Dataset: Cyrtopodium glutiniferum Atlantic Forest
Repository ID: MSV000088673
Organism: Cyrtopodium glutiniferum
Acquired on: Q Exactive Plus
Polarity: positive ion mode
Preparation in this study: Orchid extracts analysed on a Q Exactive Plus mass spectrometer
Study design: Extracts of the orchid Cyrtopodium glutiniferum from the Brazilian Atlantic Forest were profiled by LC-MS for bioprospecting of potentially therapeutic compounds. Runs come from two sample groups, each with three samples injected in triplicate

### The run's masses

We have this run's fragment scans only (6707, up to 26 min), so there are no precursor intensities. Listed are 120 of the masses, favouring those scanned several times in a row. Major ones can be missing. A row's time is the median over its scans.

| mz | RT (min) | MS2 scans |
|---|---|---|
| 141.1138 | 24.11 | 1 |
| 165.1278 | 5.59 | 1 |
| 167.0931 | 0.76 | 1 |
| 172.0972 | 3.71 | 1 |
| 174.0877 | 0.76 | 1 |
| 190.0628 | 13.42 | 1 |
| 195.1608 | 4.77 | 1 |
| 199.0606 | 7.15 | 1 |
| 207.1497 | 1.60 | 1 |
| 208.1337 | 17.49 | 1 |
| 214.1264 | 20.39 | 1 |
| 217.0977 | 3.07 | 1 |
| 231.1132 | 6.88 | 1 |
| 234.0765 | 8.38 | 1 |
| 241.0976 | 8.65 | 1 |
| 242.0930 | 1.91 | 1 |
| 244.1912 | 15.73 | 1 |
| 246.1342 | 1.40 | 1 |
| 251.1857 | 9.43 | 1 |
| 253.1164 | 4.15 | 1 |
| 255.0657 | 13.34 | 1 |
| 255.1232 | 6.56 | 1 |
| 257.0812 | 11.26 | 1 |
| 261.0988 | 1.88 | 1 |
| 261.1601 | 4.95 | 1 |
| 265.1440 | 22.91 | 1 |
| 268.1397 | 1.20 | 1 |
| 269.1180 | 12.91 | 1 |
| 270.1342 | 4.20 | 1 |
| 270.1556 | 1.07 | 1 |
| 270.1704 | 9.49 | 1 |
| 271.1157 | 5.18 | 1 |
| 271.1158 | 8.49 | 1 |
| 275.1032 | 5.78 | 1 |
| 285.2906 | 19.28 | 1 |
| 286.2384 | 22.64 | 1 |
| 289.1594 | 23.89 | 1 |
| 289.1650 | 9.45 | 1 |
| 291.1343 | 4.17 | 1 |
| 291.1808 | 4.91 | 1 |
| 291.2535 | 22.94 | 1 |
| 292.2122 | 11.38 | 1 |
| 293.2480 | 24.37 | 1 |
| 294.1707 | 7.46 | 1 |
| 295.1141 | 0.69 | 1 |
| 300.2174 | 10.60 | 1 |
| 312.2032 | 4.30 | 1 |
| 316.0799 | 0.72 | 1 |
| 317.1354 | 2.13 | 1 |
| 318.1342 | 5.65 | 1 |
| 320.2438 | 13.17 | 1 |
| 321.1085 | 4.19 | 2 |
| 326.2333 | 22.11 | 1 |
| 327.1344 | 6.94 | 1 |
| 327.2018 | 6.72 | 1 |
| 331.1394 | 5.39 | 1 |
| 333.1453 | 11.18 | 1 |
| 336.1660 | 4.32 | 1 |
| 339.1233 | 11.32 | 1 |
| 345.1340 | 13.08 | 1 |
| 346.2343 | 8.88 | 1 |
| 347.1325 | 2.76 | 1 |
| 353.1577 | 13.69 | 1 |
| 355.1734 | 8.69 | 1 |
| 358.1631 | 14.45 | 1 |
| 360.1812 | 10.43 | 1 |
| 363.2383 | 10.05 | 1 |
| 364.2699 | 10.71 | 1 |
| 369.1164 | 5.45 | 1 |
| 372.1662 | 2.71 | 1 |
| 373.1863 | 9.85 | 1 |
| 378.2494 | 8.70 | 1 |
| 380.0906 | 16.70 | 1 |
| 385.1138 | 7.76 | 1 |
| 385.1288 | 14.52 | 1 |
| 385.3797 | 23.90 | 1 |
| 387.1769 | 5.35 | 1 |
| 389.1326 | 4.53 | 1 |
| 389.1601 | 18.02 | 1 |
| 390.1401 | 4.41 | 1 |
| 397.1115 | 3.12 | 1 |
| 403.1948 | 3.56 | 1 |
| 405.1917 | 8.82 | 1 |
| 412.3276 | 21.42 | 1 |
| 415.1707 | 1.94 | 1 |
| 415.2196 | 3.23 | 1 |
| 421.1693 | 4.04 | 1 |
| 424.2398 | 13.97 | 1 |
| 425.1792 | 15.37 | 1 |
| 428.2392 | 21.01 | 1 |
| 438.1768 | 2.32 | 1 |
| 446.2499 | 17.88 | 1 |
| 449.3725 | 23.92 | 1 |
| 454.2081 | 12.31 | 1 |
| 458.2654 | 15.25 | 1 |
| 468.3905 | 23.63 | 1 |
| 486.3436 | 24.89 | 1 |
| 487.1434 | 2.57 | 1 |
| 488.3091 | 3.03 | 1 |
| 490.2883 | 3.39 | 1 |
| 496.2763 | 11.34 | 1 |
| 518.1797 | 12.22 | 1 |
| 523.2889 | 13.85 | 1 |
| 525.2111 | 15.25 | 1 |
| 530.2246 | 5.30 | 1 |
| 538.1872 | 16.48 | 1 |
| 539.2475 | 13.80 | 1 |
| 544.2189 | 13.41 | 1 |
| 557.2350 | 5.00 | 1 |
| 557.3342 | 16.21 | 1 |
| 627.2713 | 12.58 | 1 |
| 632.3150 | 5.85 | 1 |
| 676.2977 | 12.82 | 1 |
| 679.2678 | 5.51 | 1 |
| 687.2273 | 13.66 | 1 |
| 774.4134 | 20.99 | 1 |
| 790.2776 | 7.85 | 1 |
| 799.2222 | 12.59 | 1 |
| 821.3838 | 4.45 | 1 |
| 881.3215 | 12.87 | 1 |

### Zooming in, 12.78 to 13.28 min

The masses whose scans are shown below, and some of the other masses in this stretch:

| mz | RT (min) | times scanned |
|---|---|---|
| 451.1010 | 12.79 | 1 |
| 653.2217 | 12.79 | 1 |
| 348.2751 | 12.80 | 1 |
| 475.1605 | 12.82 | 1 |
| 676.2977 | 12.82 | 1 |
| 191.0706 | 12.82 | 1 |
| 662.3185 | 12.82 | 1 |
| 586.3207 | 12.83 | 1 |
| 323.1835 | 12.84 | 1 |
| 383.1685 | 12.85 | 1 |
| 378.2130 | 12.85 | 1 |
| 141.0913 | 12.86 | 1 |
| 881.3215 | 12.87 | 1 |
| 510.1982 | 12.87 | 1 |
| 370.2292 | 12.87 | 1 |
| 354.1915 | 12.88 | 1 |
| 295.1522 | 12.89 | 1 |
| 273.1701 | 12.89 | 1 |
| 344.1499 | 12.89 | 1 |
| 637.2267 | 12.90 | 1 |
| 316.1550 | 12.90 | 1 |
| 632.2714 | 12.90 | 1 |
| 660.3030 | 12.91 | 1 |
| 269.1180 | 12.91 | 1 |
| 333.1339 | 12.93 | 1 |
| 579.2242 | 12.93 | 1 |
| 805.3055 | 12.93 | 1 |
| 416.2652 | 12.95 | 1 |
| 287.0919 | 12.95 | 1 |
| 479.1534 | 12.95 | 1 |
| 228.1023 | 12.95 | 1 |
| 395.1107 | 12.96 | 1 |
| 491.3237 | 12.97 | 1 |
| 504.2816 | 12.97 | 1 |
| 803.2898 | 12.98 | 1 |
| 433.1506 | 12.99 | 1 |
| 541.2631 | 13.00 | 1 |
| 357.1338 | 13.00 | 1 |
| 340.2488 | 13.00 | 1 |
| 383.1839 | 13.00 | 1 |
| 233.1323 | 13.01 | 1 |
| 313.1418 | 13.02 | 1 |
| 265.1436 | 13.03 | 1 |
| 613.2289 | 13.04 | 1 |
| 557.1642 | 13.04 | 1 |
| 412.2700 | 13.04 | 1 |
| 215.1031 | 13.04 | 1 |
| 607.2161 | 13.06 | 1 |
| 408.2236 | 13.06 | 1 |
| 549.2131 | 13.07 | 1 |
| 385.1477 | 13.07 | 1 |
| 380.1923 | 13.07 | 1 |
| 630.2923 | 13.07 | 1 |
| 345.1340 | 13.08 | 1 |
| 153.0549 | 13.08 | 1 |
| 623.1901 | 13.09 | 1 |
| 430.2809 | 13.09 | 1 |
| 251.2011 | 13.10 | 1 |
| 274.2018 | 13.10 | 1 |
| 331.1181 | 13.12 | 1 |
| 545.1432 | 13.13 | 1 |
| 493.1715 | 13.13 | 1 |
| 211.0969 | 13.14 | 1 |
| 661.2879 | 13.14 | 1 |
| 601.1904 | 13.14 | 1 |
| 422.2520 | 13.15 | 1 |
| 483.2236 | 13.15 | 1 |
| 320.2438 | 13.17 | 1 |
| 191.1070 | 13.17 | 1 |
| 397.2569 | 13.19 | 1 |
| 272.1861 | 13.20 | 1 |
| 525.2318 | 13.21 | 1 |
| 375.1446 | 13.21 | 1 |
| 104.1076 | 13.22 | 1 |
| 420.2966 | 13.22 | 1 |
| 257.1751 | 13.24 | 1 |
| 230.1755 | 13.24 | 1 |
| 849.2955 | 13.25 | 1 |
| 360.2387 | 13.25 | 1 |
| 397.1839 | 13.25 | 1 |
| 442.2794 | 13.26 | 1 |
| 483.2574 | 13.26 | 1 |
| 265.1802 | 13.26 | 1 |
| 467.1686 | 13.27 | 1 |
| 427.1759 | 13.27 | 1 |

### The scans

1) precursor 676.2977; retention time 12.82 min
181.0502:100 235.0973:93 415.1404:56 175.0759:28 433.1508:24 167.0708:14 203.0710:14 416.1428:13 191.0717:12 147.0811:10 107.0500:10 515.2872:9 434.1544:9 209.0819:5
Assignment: Ion formula probably C34H46NO13+.
Annotated peaks: 433.1508 C22H25O9+; 415.1404 C22H23O8+; 235.0973 C13H15O4+; 209.0819 C11H13O4+; 203.0710 C12H11O3+; 191.0717 C11H11O3+; 181.0502 C9H9O4+; 175.0759 C11H11O2+; 167.0708 C9H11O3+; 147.0811 C10H11O+; 107.0500 C7H7O+

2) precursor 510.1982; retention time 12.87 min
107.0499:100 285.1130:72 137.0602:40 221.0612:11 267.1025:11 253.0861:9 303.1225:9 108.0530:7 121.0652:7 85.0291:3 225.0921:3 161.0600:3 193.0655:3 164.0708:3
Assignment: Ion formula probably C24H32NO11+.
Annotated peaks: 285.1130 C17H17O4+; 267.1025 C17H15O3+; 221.0612 C15H9O2+; 137.0602 C8H9O2+; 121.0652 C8H9O+; 107.0499 C7H7O+

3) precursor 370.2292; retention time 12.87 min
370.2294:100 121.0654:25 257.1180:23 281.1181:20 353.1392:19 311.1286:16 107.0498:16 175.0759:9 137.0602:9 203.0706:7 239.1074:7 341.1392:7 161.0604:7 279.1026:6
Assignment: Low-mass fragments fit 121.0654 C8H9O+, 107.0498 C7H7O+.

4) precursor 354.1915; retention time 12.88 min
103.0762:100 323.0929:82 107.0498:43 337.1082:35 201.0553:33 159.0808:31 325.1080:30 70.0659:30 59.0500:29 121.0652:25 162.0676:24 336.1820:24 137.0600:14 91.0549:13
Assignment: Ion formula probably C18H28NO6+.
Annotated peaks: 336.1820 C18H26NO5+; 162.0676 C10H10O2+•; 159.0808 C11H11O+; 137.0600 C8H9O2+; 121.0652 C8H9O+; 107.0498 C7H7O+; 103.0762 C5H11O2+; 91.0549 C7H7+; 70.0659 C4H8N+; 59.0500 C3H7O+

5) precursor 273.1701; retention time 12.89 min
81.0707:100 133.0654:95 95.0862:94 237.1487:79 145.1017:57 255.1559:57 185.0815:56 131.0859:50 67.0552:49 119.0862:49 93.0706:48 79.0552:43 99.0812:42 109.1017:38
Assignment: Ion formula C14H25O5+; adduct and structure open.
Annotated peaks: 185.0815 C9H13O4+; 145.1017 C11H13+; 133.0654 C9H9O+; 131.0859 C10H11+; 119.0862 C9H11+; 109.1017 C8H13+; 99.0812 C6H11O+; 95.0862 C7H11+; 93.0706 C7H9+; 81.0707 C6H9+; 79.0552 C6H7+; 67.0552 C5H7+

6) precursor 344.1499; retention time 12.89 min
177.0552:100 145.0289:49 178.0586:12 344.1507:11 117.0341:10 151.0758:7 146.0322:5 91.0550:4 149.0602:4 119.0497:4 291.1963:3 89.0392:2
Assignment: [M+H]+, C19H21NO5, COc1cc(C=CC(O)=NCCc2ccc(O)c(OC)c2)ccc1O, n-feruloyl-3-methoxytyramine [level 2].
Annotated peaks: 344.1507 C19H22NO5+ precursor; 177.0552 C10H9O3+; 151.0758 C9H11O2+; 149.0602 C9H9O2+; 145.0289 C9H5O2+; 119.0497 C8H7O+; 117.0341 C8H5O+

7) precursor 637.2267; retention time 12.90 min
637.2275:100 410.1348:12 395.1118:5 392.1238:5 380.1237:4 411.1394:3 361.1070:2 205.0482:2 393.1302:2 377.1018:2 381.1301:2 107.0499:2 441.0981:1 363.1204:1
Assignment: Likely formula C32H38O12 ([M+Na]+, ion C32H38NaO12+).
Annotated peaks: 637.2275 C32H38NaO12+ precursor; 410.1348 C21H23NaO7+•; 395.1118 C20H20NaO7+; 377.1018 C20H18NaO6+; 361.1070 C20H18NaO5+; 205.0482 C9H10NaO4+; 107.0499 C7H7O+
Possible structures for C32H38O12 [M+Na]+ (probability): COc1cc(C(O)C(CO)Oc2c(OC)cc(C3Oc4c(OC)cc(C=CCO)cc4C3CO)cc2OC)cc(OC)c1O (in silico): 19%; none of these: 81%

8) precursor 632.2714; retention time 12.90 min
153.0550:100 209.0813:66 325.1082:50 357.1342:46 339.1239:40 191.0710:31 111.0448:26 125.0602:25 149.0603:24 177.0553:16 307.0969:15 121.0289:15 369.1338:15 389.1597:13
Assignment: Elutes with scan 7, and the two masses fit one molecule, C32H38O12, as [M+Na]+ there and [M+NH4]+ here. The ion is then C32H42NO12+.
Annotated peaks: 339.1239 C20H19O5+; 325.1082 C19H17O5+; 209.0813 C11H13O4+; 191.0710 C11H11O3+; 177.0553 C10H9O3+; 153.0550 C8H9O3+; 149.0603 C9H9O2+; 125.0602 C7H9O2+; 121.0289 C7H5O2+; 111.0448 C6H7O2+
Possible structures for C32H38O12 [M+NH4]+ (probability): buddlenol C, COc1cc(C(O)C(CO)Oc2c(OC)cc(C3OCC4C(c5cc(OC)c(O)c(OC)c5)OCC34)cc2OC)ccc1O: 10%; none of these: 90%

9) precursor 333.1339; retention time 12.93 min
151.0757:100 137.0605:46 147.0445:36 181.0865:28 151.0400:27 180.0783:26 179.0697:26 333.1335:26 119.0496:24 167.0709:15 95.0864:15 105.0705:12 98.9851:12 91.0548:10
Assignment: Low-mass fragments fit 137.0605 C8H9O2+, 119.0496 C8H7O+, 105.0705 C8H9+, 95.0864 C7H11+, 91.0548 C7H7+.

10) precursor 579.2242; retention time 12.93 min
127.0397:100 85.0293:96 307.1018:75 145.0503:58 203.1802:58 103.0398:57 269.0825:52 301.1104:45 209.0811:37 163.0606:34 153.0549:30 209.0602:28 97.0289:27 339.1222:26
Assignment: Low-mass fragments fit 145.0503 C6H9O4+, 127.0397 C6H7O3+, 103.0398 C4H7O3+, 97.0289 C5H5O2+, 85.0293 C4H5O2+.

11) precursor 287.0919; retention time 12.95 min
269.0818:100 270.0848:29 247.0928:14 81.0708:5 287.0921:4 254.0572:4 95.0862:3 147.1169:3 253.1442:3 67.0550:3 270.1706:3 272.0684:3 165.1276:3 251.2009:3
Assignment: Likely formula C16H14O5 ([M+H]+, ion C16H15O5+).
Annotated peaks: 287.0921 C16H15O5+ precursor; 269.0818 C16H13O4+; 81.0708 C6H9+

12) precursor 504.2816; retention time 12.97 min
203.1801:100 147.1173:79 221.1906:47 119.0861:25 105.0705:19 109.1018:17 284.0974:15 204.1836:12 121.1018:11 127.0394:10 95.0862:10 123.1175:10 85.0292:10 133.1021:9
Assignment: Likely formula C24H38O10 ([M+NH4]+, ion C24H42NO10+).
Annotated peaks: 221.1906 C15H25O+; 203.1801 C15H23+; 147.1173 C11H15+; 133.1021 C10H13+; 127.0394 C6H7O3+; 123.1175 C9H15+; 121.1018 C9H13+; 119.0861 C9H11+; 109.1018 C8H13+; 105.0705 C8H9+; 95.0862 C7H11+; 85.0292 C4H5O2+

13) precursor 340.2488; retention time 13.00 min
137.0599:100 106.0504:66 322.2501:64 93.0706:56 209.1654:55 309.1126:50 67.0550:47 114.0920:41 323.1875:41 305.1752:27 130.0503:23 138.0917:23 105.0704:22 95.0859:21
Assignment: Ion formula probably C19H34NO4+.
Annotated peaks: 138.0917 C8H12NO+; 137.0599 C8H9O2+; 130.0503 C5H8NO3+; 114.0920 C6H12NO+; 106.0504 C3H8NO3+; 105.0704 C8H9+; 95.0859 C7H11+; 93.0706 C7H9+; 67.0550 C5H7+

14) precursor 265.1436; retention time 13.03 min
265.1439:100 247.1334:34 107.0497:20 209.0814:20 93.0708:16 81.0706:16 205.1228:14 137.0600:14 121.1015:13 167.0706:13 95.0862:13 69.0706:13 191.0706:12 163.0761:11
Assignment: Ion formula C15H21O4+; adduct and structure open.
Annotated peaks: 265.1439 C15H21O4+ precursor; 247.1334 C15H19O3+; 209.0814 C11H13O4+; 205.1228 C13H17O2+; 191.0706 C11H11O3+; 167.0706 C9H11O3+; 163.0761 C10H11O2+; 137.0600 C8H9O2+; 121.1015 C9H13+; 107.0497 C7H7O+; 95.0862 C7H11+; 93.0708 C7H9+; 81.0706 C6H9+; 69.0706 C5H9+
Possible structures for C15H20O4 [M+H]+ (probability): Hulupinic acid, CC(C)=CCC1(CC=C(C)C)C(=O)C(O)=C(O)C1=O: 12%; none of these: 88%

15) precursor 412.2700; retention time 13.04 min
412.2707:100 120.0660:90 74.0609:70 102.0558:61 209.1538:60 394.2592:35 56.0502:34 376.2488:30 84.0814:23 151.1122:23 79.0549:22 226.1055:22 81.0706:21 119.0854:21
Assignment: Ion formula C22H38NO6+; adduct and structure open.
Annotated peaks: 412.2707 C22H38NO6+ precursor; 151.1122 C10H15O+; 120.0660 C4H10NO3+; 119.0854 C9H11+; 102.0558 C4H8NO2+; 84.0814 C5H10N+; 81.0706 C6H9+; 79.0549 C6H7+; 74.0609 C3H8NO+; 56.0502 C3H6N+

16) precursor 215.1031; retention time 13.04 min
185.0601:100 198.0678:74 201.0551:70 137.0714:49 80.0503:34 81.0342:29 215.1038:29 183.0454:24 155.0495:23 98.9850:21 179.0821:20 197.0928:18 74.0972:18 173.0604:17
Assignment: Ion formula C9H15N2O4+; adduct and structure open. This scan alone may not settle the call. Much of the strong signal is not assigned to this ion.

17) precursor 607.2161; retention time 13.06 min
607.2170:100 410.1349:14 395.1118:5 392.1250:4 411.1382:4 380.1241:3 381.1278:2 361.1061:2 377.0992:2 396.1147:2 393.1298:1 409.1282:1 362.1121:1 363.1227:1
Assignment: Likely formula C31H36O11 ([M+Na]+, ion C31H36NaO11+).
Annotated peaks: 607.2170 C31H36NaO11+ precursor; 410.1349 C21H23NaO7+•; 409.1282 C21H22NaO7+; 395.1118 C20H20NaO7+; 392.1250 C21H21NaO6+•; 380.1241 C20H21NaO6+•; 363.1227 C20H20NaO5+; 361.1061 C20H18NaO5+
Possible structures for C31H36O11 [M+Na]+ (probability): buddlenol B, COc1cc(C(O)C(CO)Oc2c(OC)cc(C3Oc4c(OC)cc(C=CCO)cc4C3CO)cc2OC)ccc1O: 47%; none of these: 53%

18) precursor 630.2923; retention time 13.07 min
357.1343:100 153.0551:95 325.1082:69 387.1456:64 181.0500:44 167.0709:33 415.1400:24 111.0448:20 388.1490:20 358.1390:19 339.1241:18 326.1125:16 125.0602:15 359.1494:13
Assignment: Likely formula C33H40O11 ([M+NH4]+, ion C33H44NO11+).
Annotated peaks: 415.1400 C22H23O8+; 387.1456 C21H23O7+; 357.1343 C20H21O6+; 339.1241 C20H19O5+; 325.1082 C19H17O5+; 181.0500 C9H9O4+; 167.0709 C9H11O3+; 153.0551 C8H9O3+; 125.0602 C7H9O2+; 111.0448 C6H7O2+

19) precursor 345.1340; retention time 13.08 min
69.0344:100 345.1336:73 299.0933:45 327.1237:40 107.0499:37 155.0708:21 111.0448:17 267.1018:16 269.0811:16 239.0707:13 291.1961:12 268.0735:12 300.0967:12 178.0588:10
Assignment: Ion formula C19H21O6+; adduct and structure open.
Annotated peaks: 345.1336 C19H21O6+ precursor; 327.1237 C19H19O5+; 299.0933 C17H15O5+; 239.0707 C15H11O3+; 155.0708 C8H11O3+; 111.0448 C6H7O2+; 107.0499 C7H7O+; 69.0344 C4H5O+

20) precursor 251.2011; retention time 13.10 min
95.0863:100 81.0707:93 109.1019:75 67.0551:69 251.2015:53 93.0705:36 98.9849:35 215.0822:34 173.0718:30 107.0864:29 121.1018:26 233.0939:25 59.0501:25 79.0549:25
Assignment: Ion formula C16H27O2+; adduct and structure open.
Annotated peaks: 251.2015 C16H27O2+ precursor; 121.1018 C9H13+; 109.1019 C8H13+; 107.0864 C8H11+; 95.0863 C7H11+; 93.0705 C7H9+; 81.0707 C6H9+; 79.0549 C6H7+; 67.0551 C5H7+; 59.0501 C3H7O+

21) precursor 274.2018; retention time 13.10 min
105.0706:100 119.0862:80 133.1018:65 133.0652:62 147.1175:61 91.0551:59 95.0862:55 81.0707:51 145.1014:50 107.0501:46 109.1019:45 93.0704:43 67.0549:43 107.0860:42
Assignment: Likely formula C14H27NO4 ([M+H]+, ion C14H28NO4+).
Annotated peaks: 147.1175 C11H15+; 145.1014 C11H13+; 133.1018 C10H13+; 133.0652 C9H9O+; 119.0862 C9H11+; 109.1019 C8H13+; 107.0860 C8H11+; 107.0501 C7H7O+; 105.0706 C8H9+; 95.0862 C7H11+; 93.0704 C7H9+; 91.0551 C7H7+; 81.0707 C6H9+; 67.0549 C5H7+

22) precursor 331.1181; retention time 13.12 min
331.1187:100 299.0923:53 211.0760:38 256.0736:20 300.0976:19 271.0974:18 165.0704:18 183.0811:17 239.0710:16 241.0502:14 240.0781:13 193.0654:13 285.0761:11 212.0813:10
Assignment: Ion formula C18H19O6+; adduct and structure open.
Annotated peaks: 331.1187 C18H19O6+ precursor; 299.0923 C17H15O5+; 271.0974 C16H15O4+; 256.0736 C15H12O4+•; 241.0502 C14H9O4+; 239.0710 C15H11O3+; 211.0760 C14H11O2+; 193.0654 C14H9O+; 183.0811 C13H11O+; 165.0704 C13H9+

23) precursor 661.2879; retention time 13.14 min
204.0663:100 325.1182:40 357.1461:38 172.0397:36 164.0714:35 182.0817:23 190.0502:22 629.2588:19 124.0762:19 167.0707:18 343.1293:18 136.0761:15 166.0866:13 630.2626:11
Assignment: Likely formula C35H40N4O9 ([M+H]+, ion C35H41N4O9+).
Annotated peaks: 357.1461 C19H21N2O5+; 325.1182 C15H19NO7+•; 204.0663 C11H10NO3+; 190.0502 C10H8NO3+; 182.0817 C9H12NO3+; 172.0397 C10H6NO2+; 167.0707 C9H11O3+; 166.0866 C9H12NO2+; 164.0714 C9H10NO2+; 136.0761 C8H10NO+; 124.0762 C7H10NO+

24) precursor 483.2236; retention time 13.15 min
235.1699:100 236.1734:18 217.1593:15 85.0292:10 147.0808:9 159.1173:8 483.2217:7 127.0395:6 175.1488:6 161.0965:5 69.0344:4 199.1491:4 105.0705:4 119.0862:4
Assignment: Ion formula C24H35O10+; adduct and structure open.
Annotated peaks: 483.2217 C24H35O10+ precursor; 235.1699 C15H23O2+; 217.1593 C15H21O+; 199.1491 C15H19+; 175.1488 C13H19+; 161.0965 C11H13O+; 159.1173 C12H15+; 147.0808 C10H11O+; 127.0395 C6H7O3+; 85.0292 C4H5O2+; 69.0344 C4H5O+

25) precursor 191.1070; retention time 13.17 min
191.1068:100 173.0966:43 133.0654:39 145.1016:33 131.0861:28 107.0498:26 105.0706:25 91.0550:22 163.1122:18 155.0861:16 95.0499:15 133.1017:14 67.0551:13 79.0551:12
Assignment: Ion formula C12H15O2+; adduct and structure open.
Annotated peaks: 191.1068 C12H15O2+ precursor; 173.0966 C12H13O+; 163.1122 C11H15O+; 155.0861 C12H11+; 145.1016 C11H13+; 133.1017 C10H13+; 133.0654 C9H9O+; 131.0861 C10H11+; 107.0498 C7H7O+; 105.0706 C8H9+; 95.0499 C6H7O+; 91.0550 C7H7+; 79.0551 C6H7+; 67.0551 C5H7+

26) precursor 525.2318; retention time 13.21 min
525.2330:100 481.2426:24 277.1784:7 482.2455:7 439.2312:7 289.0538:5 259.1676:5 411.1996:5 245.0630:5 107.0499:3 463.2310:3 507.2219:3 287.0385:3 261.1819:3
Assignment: Likely formula C24H38O11 ([M+Na]+, ion C24H38NaO11+).
Annotated peaks: 525.2330 C24H38NaO11+ precursor; 507.2219 C24H36NaO10+; 481.2426 C23H38NaO9+; 289.0538 C9H14NaO9+; 287.0385 C9H12NaO9+; 277.1784 C15H26NaO3+; 259.1676 C15H24NaO2+; 107.0499 C7H7O+

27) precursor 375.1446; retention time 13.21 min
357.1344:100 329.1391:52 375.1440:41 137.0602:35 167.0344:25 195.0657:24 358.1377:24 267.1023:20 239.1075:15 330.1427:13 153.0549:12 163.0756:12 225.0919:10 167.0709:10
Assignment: Likely formula C20H22O7 ([M+H]+, ion C20H23O7+).
Annotated peaks: 375.1440 C20H23O7+ precursor; 357.1344 C20H21O6+; 267.1023 C17H15O3+; 239.1075 C16H15O2+; 225.0919 C15H13O2+; 195.0657 C10H11O4+; 167.0709 C9H11O3+; 167.0344 C8H7O4+; 163.0756 C10H11O2+; 153.0549 C8H9O3+; 137.0602 C8H9O2+
Possible structures for C20H22O7 [M+H]+ (probability): Nortrachelogenin, COc1cc(CC2COC(=O)C2(O)Cc2ccc(O)c(OC)c2)ccc1O: 20%; thujaplicatin, COc1cc(CC2COC(=O)C2Cc2cc(O)c(O)c(OC)c2)ccc1O: 3%; none of these: 77%

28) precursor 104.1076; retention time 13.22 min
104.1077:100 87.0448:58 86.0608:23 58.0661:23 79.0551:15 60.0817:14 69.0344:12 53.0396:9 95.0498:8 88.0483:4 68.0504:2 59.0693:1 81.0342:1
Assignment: Ion formula C5H14NO+; adduct and structure open.

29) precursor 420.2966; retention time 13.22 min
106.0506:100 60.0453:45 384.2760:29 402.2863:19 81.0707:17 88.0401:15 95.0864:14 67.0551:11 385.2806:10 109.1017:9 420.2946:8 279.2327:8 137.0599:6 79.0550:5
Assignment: Likely formula C21H41NO7 ([M+H]+, ion C21H42NO7+).
Annotated peaks: 420.2946 C21H42NO7+ precursor; 402.2863 C21H40NO6+; 384.2760 C21H38NO5+; 279.2327 C18H31O2+; 137.0599 C8H9O2+; 109.1017 C8H13+; 106.0506 C3H8NO3+; 95.0864 C7H11+; 88.0401 C3H6NO2+; 81.0707 C6H9+; 79.0550 C6H7+; 67.0551 C5H7+; 60.0453 C2H6NO+

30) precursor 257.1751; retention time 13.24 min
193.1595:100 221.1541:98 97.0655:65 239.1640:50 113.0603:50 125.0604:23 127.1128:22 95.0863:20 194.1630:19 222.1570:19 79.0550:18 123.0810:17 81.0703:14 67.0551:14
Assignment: Ion formula C14H25O4+; adduct and structure open.
Annotated peaks: 221.1541 C14H21O2+; 193.1595 C13H21O+; 127.1128 C8H15O+; 125.0604 C7H9O2+; 123.0810 C8H11O+; 113.0603 C6H9O2+; 97.0655 C6H9O+; 95.0863 C7H11+; 81.0703 C6H9+; 79.0550 C6H7+; 67.0551 C5H7+

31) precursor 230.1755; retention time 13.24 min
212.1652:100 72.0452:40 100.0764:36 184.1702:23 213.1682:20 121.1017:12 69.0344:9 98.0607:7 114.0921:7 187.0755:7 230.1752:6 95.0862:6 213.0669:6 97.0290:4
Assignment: Likely formula C12H23NO3 ([M+H]+, ion C12H24NO3+).
Annotated peaks: 230.1752 C12H24NO3+ precursor; 212.1652 C12H22NO2+; 184.1702 C11H22NO+; 121.1017 C9H13+; 114.0921 C6H12NO+; 100.0764 C5H10NO+; 98.0607 C5H8NO+; 97.0290 C5H5O2+; 95.0862 C7H11+; 72.0452 C3H6NO+; 69.0344 C4H5O+
Possible structures for C12H23NO3 [M+H]+ (probability): 10-(dimethylamino)-10-oxodecanoic acid, CN(C)C(=O)CCCCCCCCC(=O)O (in silico): 21%; none of these: 79%

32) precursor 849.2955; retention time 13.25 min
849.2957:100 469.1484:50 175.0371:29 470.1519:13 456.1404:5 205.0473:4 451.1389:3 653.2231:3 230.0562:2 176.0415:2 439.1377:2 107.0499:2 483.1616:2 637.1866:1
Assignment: Likely formula C42H50O17 ([M+Na]+, ion C42H50NaO17+).
Annotated peaks: 849.2957 C42H50NaO17+ precursor; 653.2231 C32H38NaO13+; 469.1484 C23H26NaO9+; 451.1389 C23H24NaO8+; 175.0371 C8H8NaO3+

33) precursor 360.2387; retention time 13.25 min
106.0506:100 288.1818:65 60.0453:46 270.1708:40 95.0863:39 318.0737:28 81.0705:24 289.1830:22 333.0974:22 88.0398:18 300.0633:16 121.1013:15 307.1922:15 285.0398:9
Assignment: Likely formula C18H33NO6 ([M+H]+, ion C18H34NO6+).
Annotated peaks: 307.1922 C18H27O4+; 288.1818 C14H26NO5+; 270.1708 C14H24NO4+; 121.1013 C9H13+; 106.0506 C3H8NO3+; 95.0863 C7H11+; 88.0398 C3H6NO2+; 81.0705 C6H9+; 60.0453 C2H6NO+

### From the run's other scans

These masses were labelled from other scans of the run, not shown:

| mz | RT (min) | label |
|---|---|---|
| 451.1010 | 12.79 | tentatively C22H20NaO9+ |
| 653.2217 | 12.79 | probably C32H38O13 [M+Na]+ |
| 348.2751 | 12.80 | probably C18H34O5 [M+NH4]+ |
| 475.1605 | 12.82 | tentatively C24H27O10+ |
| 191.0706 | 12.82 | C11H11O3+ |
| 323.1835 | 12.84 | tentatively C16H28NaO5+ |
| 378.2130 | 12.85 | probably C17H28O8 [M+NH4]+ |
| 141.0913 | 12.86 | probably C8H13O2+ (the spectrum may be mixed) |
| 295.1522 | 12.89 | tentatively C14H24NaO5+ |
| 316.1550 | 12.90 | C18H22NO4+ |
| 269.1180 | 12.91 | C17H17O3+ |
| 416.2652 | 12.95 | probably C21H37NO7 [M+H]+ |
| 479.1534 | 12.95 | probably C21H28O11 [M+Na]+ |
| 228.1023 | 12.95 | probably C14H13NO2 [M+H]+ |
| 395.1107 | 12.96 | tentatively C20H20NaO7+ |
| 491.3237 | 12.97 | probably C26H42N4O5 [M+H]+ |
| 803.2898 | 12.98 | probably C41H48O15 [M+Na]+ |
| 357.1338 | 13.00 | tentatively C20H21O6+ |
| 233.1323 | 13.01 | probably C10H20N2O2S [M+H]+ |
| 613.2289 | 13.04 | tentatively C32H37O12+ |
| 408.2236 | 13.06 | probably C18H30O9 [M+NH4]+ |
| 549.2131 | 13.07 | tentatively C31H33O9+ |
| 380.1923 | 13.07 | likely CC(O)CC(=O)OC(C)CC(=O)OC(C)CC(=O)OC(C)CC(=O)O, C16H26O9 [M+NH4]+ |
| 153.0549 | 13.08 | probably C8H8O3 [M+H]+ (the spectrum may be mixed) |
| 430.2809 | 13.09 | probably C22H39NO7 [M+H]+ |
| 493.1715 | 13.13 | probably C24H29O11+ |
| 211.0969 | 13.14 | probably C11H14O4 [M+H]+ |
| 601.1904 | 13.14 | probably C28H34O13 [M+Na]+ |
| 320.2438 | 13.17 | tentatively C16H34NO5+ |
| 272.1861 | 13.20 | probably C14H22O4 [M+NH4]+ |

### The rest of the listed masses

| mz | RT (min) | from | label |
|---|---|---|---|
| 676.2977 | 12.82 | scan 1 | tentatively C34H46NO13+ |
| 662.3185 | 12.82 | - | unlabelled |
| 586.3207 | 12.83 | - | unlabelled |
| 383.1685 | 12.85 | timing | probably [M+Na]+ of the molecule that gives 378.2130 (C17H28O8) |
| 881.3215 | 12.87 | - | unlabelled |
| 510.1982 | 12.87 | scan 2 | tentatively C24H32NO11+ |
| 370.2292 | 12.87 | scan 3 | unlabelled |
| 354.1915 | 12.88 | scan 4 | tentatively C18H28NO6+ |
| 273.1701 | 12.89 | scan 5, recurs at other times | C14H25O5+ (perhaps background, or a peak's tail) |
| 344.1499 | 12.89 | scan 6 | putatively n-feruloyl-3-methoxytyramine, C19H21NO5 [M+H]+ |
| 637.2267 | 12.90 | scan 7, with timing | probably [M+Na]+ of the molecule that gives 632.2714 (C32H38O12) |
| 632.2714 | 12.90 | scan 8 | probably C32H38O12 [M+NH4]+ |
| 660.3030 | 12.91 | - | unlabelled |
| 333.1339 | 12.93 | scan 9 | unlabelled |
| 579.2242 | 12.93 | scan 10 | unlabelled |
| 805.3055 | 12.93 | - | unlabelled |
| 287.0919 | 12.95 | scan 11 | probably C16H14O5 [M+H]+ |
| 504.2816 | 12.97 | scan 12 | probably C24H38O10 [M+NH4]+ |
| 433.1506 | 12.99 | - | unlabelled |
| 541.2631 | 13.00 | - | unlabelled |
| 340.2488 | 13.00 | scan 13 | tentatively C19H34NO4+ |
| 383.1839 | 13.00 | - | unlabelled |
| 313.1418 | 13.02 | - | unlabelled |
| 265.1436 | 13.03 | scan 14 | C15H21O4+ |
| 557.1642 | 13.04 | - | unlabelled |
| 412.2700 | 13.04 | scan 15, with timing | probably [M+H-H2O]+ of the molecule that gives 430.2809 (C22H39NO7) |
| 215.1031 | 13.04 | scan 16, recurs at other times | probably C9H15N2O4+ (the spectrum may be mixed) (perhaps background, or a peak's tail) |
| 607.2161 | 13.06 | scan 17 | probably C31H36O11 [M+Na]+ |
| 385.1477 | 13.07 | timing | probably [M+Na]+ of the molecule that gives 380.1923 (C16H26O9) |
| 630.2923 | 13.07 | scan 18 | probably C33H40O11 [M+NH4]+ |
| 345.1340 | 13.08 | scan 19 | C19H21O6+ |
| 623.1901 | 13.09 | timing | probably [M+K]+ of the molecule that gives 607.2161 (C31H36O11) |
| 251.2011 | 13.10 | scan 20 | C16H27O2+ |
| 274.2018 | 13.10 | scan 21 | probably C14H27NO4 [M+H]+ |
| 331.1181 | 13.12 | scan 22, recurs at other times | C18H19O6+ (perhaps background, or a peak's tail) |
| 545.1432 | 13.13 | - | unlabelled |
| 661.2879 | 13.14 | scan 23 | probably C35H40N4O9 [M+H]+ |
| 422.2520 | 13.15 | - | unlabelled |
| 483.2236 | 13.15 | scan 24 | C24H35O10+ |
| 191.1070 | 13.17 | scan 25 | C12H15O2+ |
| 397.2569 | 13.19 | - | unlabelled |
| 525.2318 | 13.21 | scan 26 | probably C24H38O11 [M+Na]+ |
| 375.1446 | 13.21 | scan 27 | probably C20H22O7 [M+H]+ |
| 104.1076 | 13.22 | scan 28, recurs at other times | probably C5H14NO+ (perhaps background, or a peak's tail) |
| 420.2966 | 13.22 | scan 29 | probably C21H41NO7 [M+H]+ |
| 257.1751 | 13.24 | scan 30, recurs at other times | C14H25O4+ (perhaps background, or a peak's tail) |
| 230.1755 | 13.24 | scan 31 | probably C12H23NO3 [M+H]+ |
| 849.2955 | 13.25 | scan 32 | probably C42H50O17 [M+Na]+ |
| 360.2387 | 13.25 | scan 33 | probably C18H33NO6 [M+H]+ |
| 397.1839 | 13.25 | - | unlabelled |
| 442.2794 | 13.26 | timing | probably [M+Na]+ of the molecule that gives 420.2966 (C21H41NO7) |
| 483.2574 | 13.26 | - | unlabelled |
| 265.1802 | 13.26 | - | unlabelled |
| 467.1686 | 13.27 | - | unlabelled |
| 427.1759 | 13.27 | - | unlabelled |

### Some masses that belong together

- At 12.85 min, 2 masses probably come from one molecule, C17H28O8: 378.2130 [M+NH4]+ and 383.1685 [M+Na]+.
- At 12.90 min, 2 masses probably come from one molecule, C32H38O12: 632.2714 [M+NH4]+ and 637.2267 [M+Na]+.
- At 13.06 min, 2 masses probably come from one molecule, C31H36O11: 607.2161 [M+Na]+ and 623.1901 [M+K]+.
- At 13.07 min, 2 masses probably come from one molecule, likely CC(O)CC(=O)OC(C)CC(=O)OC(C)CC(=O)OC(C)CC(=O)O (C16H26O9): 380.1923 [M+NH4]+ and 385.1477 [M+Na]+.
- At 13.09 min, 2 masses probably come from one molecule, C22H39NO7: 430.2809 [M+H]+ and 412.2700 [M+H-H2O]+.
- At 13.22 min, 2 masses probably come from one molecule, C21H41NO7: 420.2966 [M+H]+ and 442.2794 [M+Na]+.